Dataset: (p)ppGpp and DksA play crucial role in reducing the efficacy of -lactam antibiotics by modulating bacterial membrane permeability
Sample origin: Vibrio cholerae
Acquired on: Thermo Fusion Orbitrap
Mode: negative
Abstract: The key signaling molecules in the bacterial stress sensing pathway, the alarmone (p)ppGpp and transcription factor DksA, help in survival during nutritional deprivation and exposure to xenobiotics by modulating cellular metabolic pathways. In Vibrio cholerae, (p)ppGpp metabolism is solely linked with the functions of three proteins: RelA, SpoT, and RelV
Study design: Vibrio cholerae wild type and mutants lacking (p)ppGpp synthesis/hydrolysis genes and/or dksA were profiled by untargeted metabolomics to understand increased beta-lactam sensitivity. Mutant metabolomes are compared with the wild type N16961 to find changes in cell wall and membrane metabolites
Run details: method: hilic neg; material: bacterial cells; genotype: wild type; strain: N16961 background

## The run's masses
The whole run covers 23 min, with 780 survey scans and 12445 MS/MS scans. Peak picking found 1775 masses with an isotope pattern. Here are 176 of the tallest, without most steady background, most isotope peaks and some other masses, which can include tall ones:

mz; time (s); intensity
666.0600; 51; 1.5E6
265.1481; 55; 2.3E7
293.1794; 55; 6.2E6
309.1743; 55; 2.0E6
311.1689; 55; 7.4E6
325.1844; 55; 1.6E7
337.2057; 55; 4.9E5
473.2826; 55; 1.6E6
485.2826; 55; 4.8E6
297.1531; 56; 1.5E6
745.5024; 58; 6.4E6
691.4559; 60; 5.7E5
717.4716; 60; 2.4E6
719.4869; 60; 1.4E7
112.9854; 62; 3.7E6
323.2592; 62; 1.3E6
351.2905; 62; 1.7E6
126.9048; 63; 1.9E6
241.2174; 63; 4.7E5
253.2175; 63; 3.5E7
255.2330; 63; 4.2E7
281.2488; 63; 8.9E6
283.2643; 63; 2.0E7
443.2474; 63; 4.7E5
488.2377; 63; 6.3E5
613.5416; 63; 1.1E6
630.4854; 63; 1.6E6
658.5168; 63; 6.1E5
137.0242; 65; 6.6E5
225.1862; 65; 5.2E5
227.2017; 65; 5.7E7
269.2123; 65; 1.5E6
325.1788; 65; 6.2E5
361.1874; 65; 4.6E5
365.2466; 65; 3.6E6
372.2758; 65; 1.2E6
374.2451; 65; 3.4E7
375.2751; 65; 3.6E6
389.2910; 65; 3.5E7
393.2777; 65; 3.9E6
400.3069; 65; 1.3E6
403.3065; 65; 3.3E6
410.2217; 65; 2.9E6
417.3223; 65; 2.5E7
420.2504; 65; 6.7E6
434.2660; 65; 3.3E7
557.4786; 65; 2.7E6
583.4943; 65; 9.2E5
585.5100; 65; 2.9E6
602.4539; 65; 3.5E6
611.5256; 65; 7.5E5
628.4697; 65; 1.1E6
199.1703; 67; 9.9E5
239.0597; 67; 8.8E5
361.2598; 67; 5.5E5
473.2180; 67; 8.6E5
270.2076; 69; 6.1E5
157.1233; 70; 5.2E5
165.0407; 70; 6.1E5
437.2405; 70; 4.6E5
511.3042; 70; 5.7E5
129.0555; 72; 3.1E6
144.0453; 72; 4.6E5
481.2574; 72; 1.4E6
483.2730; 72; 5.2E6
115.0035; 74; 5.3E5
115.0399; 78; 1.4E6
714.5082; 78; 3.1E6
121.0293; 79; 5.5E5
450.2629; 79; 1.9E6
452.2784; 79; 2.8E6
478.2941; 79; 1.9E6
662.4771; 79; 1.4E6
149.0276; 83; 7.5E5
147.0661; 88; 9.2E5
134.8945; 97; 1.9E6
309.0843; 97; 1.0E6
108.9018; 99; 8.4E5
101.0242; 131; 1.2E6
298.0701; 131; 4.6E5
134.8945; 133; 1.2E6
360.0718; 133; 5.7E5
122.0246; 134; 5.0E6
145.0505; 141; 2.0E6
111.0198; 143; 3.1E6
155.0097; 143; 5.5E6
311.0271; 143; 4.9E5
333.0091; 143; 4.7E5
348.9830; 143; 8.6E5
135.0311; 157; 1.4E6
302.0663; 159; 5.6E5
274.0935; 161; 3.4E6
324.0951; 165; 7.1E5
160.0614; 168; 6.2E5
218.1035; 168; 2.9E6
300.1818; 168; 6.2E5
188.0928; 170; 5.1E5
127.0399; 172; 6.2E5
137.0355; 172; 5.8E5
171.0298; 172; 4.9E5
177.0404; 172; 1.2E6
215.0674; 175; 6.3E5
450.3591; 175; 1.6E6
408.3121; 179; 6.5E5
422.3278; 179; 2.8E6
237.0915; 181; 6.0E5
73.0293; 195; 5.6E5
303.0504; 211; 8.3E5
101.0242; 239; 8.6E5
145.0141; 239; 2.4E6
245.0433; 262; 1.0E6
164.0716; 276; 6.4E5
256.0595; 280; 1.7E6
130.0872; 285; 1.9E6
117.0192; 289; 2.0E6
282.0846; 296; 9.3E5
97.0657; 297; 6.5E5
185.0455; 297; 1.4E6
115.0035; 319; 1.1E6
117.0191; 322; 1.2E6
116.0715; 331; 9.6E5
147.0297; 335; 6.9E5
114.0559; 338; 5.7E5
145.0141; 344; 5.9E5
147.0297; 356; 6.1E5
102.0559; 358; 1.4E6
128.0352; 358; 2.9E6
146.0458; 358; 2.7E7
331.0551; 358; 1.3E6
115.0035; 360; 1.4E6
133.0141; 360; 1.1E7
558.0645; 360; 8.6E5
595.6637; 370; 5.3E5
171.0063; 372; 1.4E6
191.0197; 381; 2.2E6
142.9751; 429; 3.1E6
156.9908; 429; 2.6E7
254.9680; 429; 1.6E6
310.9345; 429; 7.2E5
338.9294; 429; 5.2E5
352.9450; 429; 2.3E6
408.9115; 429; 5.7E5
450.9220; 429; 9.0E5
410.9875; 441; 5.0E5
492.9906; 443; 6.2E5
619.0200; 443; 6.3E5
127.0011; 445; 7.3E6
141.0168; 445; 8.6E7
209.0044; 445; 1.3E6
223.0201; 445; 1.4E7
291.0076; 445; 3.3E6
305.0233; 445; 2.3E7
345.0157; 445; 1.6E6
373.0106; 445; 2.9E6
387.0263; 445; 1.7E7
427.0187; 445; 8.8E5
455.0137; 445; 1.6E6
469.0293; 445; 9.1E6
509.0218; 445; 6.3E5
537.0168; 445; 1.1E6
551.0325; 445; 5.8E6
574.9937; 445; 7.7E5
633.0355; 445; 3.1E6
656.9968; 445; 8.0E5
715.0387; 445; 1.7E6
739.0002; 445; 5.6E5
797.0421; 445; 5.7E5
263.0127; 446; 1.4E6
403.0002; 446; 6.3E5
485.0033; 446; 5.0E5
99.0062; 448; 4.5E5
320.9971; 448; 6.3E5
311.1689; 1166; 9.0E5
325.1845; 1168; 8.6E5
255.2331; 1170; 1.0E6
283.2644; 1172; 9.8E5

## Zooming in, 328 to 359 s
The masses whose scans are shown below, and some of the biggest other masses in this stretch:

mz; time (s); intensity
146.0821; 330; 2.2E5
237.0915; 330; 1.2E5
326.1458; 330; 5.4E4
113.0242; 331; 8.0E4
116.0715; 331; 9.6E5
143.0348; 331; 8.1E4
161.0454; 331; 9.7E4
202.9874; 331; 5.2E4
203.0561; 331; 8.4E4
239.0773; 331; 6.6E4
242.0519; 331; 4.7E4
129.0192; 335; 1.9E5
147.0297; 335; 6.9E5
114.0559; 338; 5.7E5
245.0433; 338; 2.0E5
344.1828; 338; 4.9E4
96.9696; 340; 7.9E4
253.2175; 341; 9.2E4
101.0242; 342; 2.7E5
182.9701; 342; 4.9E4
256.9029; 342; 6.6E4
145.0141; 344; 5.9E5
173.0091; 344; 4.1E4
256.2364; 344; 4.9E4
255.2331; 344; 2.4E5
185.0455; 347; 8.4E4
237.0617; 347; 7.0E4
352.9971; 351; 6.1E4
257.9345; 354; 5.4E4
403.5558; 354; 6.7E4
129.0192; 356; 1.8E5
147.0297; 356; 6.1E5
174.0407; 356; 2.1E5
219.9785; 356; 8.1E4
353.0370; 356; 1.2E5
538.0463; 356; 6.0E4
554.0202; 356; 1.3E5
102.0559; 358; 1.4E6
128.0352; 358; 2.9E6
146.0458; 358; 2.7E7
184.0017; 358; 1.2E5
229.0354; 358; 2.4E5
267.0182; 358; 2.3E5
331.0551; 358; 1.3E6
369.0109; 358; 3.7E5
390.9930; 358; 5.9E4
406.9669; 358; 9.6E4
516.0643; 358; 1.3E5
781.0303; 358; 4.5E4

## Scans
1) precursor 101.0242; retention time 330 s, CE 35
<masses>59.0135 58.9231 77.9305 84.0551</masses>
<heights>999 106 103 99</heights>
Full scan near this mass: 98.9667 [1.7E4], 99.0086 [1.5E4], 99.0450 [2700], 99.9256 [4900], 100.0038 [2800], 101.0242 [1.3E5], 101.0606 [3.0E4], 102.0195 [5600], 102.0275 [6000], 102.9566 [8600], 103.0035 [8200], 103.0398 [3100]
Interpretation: Ion formula C4H5O3-; adduct and structure open. Possibly formed in the source.
Fragment ions:
  59.0135 = C2H3O2- (loss of C2H2O)

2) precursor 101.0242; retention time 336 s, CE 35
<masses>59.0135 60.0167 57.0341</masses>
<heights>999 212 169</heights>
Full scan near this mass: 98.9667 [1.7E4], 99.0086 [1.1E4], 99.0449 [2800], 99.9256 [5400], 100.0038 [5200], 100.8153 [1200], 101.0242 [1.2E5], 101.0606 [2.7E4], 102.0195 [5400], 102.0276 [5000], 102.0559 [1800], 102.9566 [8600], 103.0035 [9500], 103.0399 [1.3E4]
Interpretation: Ion formula C4H5O3-; adduct and structure open.
Fragment ions:
  59.0135 = C2H3O2- (loss of C2H2O)
  57.0341 = C3H5O- (loss of CO2)

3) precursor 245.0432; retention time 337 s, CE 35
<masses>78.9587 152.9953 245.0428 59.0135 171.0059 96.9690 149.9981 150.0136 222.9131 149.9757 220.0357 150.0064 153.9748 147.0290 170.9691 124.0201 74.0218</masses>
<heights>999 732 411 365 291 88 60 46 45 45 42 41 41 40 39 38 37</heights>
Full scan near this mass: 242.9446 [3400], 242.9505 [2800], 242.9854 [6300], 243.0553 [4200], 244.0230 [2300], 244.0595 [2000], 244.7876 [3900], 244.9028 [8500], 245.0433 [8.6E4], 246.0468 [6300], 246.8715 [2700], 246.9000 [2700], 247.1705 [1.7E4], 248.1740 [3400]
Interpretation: Ion formula C6H14O8P-; adduct and structure open.
Fragment ions:
  245.0428 = C6H14O8P- precursor
  171.0059 = C3H8O6P- (loss of C3H6O2)
  152.9953 = C3H6O5P- (loss of C3H8O3)
  96.9690 = H2O4P- (loss of C6H12O4)
  78.9587 = O3P- (loss of C6H14O5)
  59.0135 = C2H3O2- (loss of C4H11O6P)

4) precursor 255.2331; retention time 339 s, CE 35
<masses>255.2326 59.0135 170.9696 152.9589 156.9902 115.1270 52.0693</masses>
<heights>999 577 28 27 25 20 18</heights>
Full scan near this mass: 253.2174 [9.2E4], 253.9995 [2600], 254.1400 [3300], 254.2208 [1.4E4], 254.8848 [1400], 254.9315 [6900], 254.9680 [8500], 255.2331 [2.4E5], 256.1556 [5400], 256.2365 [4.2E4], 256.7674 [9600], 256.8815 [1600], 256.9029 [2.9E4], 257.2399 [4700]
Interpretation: Likely formula C16H32O2 ([M-H]-, ion C16H31O2-). Likely class: Fatty Acyls.
Fragment ions:
  255.2326 = C16H31O2- precursor
  59.0135 = C2H3O2- (loss of C14H28)

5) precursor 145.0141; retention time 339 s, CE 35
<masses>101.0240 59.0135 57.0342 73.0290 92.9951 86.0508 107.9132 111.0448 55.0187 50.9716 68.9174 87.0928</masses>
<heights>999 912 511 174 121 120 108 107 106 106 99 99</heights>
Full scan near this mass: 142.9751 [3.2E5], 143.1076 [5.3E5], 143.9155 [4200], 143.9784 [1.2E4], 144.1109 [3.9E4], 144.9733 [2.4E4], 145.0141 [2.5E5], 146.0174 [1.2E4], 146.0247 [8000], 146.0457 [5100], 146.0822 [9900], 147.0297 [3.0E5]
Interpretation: Likely formula C5H6O5 ([M-H]-, ion C5H5O5-).
Ranked candidates for C5H6O5 [M-H]-:
  Alpha-ketoglutaric acid, O=C(O)CCC(=O)C(=O)O: 48%
  Acetonedicarboxylic acid, O=C(O)CC(=O)CC(=O)O: 20%
  not listed: 32%
Fragment ions:
  101.0240 = C4H5O3- (loss of CO2)
  73.0290 = C3H5O2- (loss of C2O3)
  59.0135 = C2H3O2- (loss of C3H2O3)
  57.0342 = C3H5O- (loss of C2O4)
  55.0187 = C3H3O- (loss of C2H2O4)

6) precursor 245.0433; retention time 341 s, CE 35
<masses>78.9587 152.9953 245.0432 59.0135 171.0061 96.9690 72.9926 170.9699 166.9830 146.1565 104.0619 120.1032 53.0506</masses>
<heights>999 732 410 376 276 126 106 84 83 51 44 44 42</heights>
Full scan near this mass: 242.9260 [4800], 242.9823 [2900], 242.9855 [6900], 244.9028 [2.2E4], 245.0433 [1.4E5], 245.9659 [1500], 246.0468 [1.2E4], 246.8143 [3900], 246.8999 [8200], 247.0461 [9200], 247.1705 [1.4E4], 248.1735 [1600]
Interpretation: Ion formula C6H14O8P-; adduct and structure open.
Fragment ions:
  245.0432 = C6H14O8P- precursor
  171.0061 = C3H8O6P- (loss of C3H6O2)
  170.9699 = C2H4O7P- (loss of C4H10O)
  152.9953 = C3H6O5P- (loss of C3H8O3)
  96.9690 = H2O4P- (loss of C6H12O4)
  78.9587 = O3P- (loss of C6H14O5)
  72.9926 = C2HO3-
  59.0135 = C2H3O2- (loss of C4H11O6P)

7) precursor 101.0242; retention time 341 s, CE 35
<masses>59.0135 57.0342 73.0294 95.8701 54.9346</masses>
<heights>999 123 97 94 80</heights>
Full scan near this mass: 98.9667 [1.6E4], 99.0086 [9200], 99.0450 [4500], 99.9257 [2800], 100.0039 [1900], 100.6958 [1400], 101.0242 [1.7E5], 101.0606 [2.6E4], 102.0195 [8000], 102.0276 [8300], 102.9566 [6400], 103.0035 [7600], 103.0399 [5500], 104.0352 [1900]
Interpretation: Appears at about the same time as scan 5, whose fragments include this mass, so it may be a piece formed before the scan. Going by this scan only: Ion formula C4H5O3-; adduct and structure open.
Fragment ions:
  73.0294 = C3H5O2- (loss of CO)
  59.0135 = C2H3O2- (loss of C2H2O)
  57.0342 = C3H5O- (loss of CO2)

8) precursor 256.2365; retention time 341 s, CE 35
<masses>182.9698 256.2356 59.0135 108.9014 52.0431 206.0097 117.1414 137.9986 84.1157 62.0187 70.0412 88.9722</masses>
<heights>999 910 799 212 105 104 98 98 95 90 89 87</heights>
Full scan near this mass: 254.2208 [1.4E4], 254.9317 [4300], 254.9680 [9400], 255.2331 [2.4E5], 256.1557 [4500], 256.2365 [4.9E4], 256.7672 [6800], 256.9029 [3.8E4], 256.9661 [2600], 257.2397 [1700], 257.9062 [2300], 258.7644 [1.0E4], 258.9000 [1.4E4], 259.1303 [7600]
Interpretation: Ion formula C16H31O2-; adduct and structure open. The selected precursor is its M+1 isotope peak. The spectrum may be mixed.

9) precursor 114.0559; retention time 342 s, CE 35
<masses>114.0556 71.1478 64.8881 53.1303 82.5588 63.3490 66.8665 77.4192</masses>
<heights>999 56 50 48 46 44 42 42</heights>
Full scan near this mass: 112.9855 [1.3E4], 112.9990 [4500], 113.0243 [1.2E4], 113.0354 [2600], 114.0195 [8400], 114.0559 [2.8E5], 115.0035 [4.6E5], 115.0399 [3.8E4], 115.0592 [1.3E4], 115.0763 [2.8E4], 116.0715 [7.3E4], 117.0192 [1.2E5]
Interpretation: Ion formula probably C5H8NO2-. A better scan would help confirm this.

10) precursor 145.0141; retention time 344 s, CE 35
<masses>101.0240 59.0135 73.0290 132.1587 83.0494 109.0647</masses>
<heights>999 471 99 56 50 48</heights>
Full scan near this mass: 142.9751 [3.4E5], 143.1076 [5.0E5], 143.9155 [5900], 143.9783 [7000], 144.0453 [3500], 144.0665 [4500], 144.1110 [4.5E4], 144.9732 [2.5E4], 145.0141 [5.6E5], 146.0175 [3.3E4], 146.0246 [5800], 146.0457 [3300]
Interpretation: Likely formula C5H6O5 ([M-H]-, ion C5H5O5-).
Ranked candidates for C5H6O5 [M-H]-:
  Alpha-ketoglutaric acid, O=C(O)CCC(=O)C(=O)O: 48%
  Acetonedicarboxylic acid, O=C(O)CC(=O)CC(=O)O: 20%
  not listed: 32%
Fragment ions:
  101.0240 = C4H5O3- (loss of CO2)
  73.0290 = C3H5O2- (loss of C2O3)
  59.0135 = C2H3O2- (loss of C3H2O3)

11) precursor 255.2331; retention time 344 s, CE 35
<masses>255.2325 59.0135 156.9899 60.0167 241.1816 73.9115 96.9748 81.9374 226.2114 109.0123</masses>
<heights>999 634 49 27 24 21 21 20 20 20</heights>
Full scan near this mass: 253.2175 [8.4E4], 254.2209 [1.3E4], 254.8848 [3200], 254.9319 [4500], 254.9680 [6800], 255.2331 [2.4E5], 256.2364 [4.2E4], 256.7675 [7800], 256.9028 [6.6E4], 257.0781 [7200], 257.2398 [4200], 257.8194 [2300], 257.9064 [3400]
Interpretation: Likely formula C16H32O2 ([M-H]-, ion C16H31O2-). A better scan would help confirm this.
Ranked candidates for C16H32O2 [M-H]-:
  Tetradecyl acetate, CCCCCCCCCCCCCCOC(C)=O: 11%
  tetradecan-2-yl acetate, CCCCCCCCCCCCC(C)OC(C)=O: 3%
  not listed: 86%
Fragment ions:
  255.2325 = C16H31O2- precursor
  59.0135 = C2H3O2- (loss of C14H28)

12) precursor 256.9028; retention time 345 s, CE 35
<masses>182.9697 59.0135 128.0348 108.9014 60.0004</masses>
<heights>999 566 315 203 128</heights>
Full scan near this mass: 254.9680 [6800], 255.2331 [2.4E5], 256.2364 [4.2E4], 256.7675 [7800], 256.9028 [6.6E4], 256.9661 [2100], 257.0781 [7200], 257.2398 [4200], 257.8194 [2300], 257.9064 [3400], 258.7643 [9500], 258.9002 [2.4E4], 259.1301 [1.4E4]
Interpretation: Likely inorganic or metal-containing ion. A better scan would help confirm this.

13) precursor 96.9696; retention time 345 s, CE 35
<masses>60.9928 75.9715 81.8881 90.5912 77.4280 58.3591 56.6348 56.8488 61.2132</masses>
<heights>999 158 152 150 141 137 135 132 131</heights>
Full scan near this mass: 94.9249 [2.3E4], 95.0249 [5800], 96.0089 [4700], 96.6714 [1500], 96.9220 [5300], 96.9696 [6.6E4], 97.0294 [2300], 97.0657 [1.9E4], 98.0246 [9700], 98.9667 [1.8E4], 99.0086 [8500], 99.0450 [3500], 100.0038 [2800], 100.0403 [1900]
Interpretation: Ion formula probably CH2ClO3-. A better scan would help confirm this. Some main peaks are unassigned, so the spectrum may be mixed.

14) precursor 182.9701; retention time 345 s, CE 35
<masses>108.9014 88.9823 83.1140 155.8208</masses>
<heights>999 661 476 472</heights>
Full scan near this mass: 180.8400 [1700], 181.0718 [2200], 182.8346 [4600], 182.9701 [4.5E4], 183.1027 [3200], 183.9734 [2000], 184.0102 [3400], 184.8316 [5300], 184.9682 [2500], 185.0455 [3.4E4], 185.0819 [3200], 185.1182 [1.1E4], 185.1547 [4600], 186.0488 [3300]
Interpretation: Likely inorganic or metal-containing ion.

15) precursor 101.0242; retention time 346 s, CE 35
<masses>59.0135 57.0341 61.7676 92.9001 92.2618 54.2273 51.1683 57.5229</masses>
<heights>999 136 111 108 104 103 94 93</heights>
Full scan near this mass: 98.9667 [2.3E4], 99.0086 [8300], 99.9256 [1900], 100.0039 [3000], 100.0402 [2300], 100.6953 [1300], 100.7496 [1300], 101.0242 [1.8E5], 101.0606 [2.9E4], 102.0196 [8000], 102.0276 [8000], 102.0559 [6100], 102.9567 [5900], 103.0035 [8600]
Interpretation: Elutes with scan 5, which has this ion among its fragments, so it may be a piece broken off in the ion source. Going by this scan only: Ion formula probably C4H5O3-.
Fragment ions:
  59.0135 = C2H3O2- (loss of C2H2O)
  57.0341 = C3H5O- (loss of CO2)

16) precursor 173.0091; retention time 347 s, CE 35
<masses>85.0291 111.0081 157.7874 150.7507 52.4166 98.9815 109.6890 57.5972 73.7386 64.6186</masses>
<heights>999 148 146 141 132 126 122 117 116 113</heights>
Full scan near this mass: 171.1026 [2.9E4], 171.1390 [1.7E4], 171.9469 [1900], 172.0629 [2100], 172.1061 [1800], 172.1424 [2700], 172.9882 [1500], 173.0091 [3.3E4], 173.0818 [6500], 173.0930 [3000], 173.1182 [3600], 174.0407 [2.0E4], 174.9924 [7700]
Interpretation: Ion formula C6H5O6-; adduct and structure open.
Fragment ions:
  111.0081 = C5H3O3- (loss of CH2O3)
  85.0291 = C4H5O2- (loss of C2O4)

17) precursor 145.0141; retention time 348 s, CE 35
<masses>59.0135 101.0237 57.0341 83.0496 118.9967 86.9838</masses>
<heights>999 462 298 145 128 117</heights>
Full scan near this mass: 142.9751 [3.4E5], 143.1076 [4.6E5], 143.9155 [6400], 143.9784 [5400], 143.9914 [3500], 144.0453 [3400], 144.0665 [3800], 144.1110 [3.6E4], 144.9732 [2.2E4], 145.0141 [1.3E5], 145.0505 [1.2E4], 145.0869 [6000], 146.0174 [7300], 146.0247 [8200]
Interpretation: Likely formula C5H6O5 ([M-H]-, ion C5H5O5-).
Ranked candidates for C5H6O5 [M-H]-:
  Alpha-ketoglutaric acid, O=C(O)CCC(=O)C(=O)O: 48%
  Acetonedicarboxylic acid, O=C(O)CC(=O)CC(=O)O: 20%
  not listed: 32%
Fragment ions:
  101.0237 = C4H5O3- (loss of CO2)
  59.0135 = C2H3O2- (loss of C3H2O3)
  57.0341 = C3H5O- (loss of C2O4)

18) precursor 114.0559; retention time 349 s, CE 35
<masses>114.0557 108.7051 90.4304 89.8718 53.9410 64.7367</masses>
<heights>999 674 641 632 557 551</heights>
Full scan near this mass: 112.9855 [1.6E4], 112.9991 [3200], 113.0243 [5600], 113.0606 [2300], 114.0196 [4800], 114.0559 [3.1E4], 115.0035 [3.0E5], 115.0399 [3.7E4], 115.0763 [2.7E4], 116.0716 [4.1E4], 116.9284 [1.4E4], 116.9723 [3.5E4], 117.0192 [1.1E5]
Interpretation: Ion formula probably C5H8NO2-. A better scan would help confirm this. Some main peaks are unassigned, so the spectrum may be mixed.

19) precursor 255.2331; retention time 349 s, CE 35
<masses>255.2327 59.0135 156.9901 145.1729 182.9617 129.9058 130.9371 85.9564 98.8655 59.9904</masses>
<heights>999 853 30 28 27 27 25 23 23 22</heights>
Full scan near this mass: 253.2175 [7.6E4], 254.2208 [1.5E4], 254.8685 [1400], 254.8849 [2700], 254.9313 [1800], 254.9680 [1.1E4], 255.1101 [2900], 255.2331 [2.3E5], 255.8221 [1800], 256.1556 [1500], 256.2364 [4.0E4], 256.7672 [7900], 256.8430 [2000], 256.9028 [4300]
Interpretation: Likely formula C16H32O2 ([M-H]-, ion C16H31O2-).
Ranked candidates for C16H32O2 [M-H]-:
  Tetradecyl acetate, CCCCCCCCCCCCCCOC(C)=O: 15%
  tetradecan-2-yl acetate, CCCCCCCCCCCCC(C)OC(C)=O: 4%
  tetradecan-7-yl acetate, CCCCCCCC(CCCCCC)OC(C)=O: 3%
  not listed: 78%
Fragment ions:
  255.2327 = C16H31O2- precursor
  59.0135 = C2H3O2- (loss of C14H28)

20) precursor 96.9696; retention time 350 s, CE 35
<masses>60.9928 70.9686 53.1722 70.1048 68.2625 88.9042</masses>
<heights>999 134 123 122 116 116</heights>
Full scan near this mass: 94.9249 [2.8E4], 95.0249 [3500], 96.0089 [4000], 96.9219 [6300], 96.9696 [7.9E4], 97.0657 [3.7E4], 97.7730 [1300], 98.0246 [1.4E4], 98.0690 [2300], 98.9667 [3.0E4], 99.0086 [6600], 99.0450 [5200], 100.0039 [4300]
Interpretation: Ion formula probably CH2ClO3-. A better scan would help confirm this.
Fragment ions:
  60.9928 = CHO3- (loss of HCl)

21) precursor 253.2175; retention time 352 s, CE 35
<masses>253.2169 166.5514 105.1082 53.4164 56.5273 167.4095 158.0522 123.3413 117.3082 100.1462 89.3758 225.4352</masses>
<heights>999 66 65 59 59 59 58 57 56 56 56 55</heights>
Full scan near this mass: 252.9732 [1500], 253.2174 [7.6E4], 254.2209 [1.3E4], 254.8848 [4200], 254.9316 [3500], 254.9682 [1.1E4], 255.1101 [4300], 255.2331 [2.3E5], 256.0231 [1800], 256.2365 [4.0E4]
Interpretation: Ion formula probably C16H29O2-. A better scan would help confirm this.

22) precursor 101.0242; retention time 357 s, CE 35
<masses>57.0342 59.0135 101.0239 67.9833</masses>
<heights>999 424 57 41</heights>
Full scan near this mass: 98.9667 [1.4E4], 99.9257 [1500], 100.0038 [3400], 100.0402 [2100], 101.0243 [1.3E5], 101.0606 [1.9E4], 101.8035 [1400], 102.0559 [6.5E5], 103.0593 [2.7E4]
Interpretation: This mass peaks at the same time as that of scan 5, whose fragments include this mass, so it may be a piece broken off in the ion source. Going by this scan only: Ion formula probably C4H5O3-.
Fragment ions:
  101.0239 = C4H5O3- precursor
  59.0135 = C2H3O2- (loss of C2H2O)
  57.0342 = C3H5O- (loss of CO2)

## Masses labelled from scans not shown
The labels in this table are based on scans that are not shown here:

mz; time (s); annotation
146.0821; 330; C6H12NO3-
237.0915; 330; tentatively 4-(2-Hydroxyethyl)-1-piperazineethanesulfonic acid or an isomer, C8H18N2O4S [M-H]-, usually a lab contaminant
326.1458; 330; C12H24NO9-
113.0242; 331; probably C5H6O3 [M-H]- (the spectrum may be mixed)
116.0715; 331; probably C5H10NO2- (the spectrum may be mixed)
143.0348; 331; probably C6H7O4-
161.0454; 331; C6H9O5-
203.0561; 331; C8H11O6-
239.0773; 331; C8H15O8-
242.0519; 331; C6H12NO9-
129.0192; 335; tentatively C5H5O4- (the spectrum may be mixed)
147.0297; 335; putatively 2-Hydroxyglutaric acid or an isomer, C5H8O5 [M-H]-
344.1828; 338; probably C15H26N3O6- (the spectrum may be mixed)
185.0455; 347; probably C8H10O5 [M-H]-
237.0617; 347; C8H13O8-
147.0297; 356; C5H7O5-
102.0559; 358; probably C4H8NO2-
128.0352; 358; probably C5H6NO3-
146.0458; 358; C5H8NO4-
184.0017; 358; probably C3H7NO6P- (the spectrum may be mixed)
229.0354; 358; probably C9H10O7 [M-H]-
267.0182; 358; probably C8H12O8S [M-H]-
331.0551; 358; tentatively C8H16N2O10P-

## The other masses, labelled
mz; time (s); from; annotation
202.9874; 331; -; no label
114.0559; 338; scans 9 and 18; tentatively C5H8NO2-
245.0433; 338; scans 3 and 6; C6H14O8P-
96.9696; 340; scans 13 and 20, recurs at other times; tentatively CH2ClO3- (the spectrum may be mixed) (perhaps background, or a peak's tail)
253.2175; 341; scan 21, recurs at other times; tentatively C16H29O2- (perhaps background, or a peak's tail)
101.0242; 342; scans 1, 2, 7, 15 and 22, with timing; C4H5O3-, probably an in-source fragment of the molecule that gives 145.0141 (C5H6O5)
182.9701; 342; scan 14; probably an inorganic or metal-containing ion
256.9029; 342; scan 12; probably an inorganic or metal-containing ion
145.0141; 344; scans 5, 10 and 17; probably C5H6O5 [M-H]-
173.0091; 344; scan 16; C6H5O6-
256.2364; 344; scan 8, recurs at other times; perhaps an isotope peak of C16H31O2- (perhaps background, or a peak's tail)
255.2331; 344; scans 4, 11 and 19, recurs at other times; probably C16H32O2 [M-H]- (perhaps background, or a peak's tail)
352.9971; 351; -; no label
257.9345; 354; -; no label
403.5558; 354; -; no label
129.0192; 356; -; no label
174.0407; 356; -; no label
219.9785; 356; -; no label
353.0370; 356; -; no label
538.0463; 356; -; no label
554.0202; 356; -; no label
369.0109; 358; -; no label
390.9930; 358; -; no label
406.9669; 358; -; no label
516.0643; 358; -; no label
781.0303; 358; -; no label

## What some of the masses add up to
- At 344 s, 2 masses probably come from one molecule, C5H6O5: 145.0141 [M-H]- and 101.0242 fragment.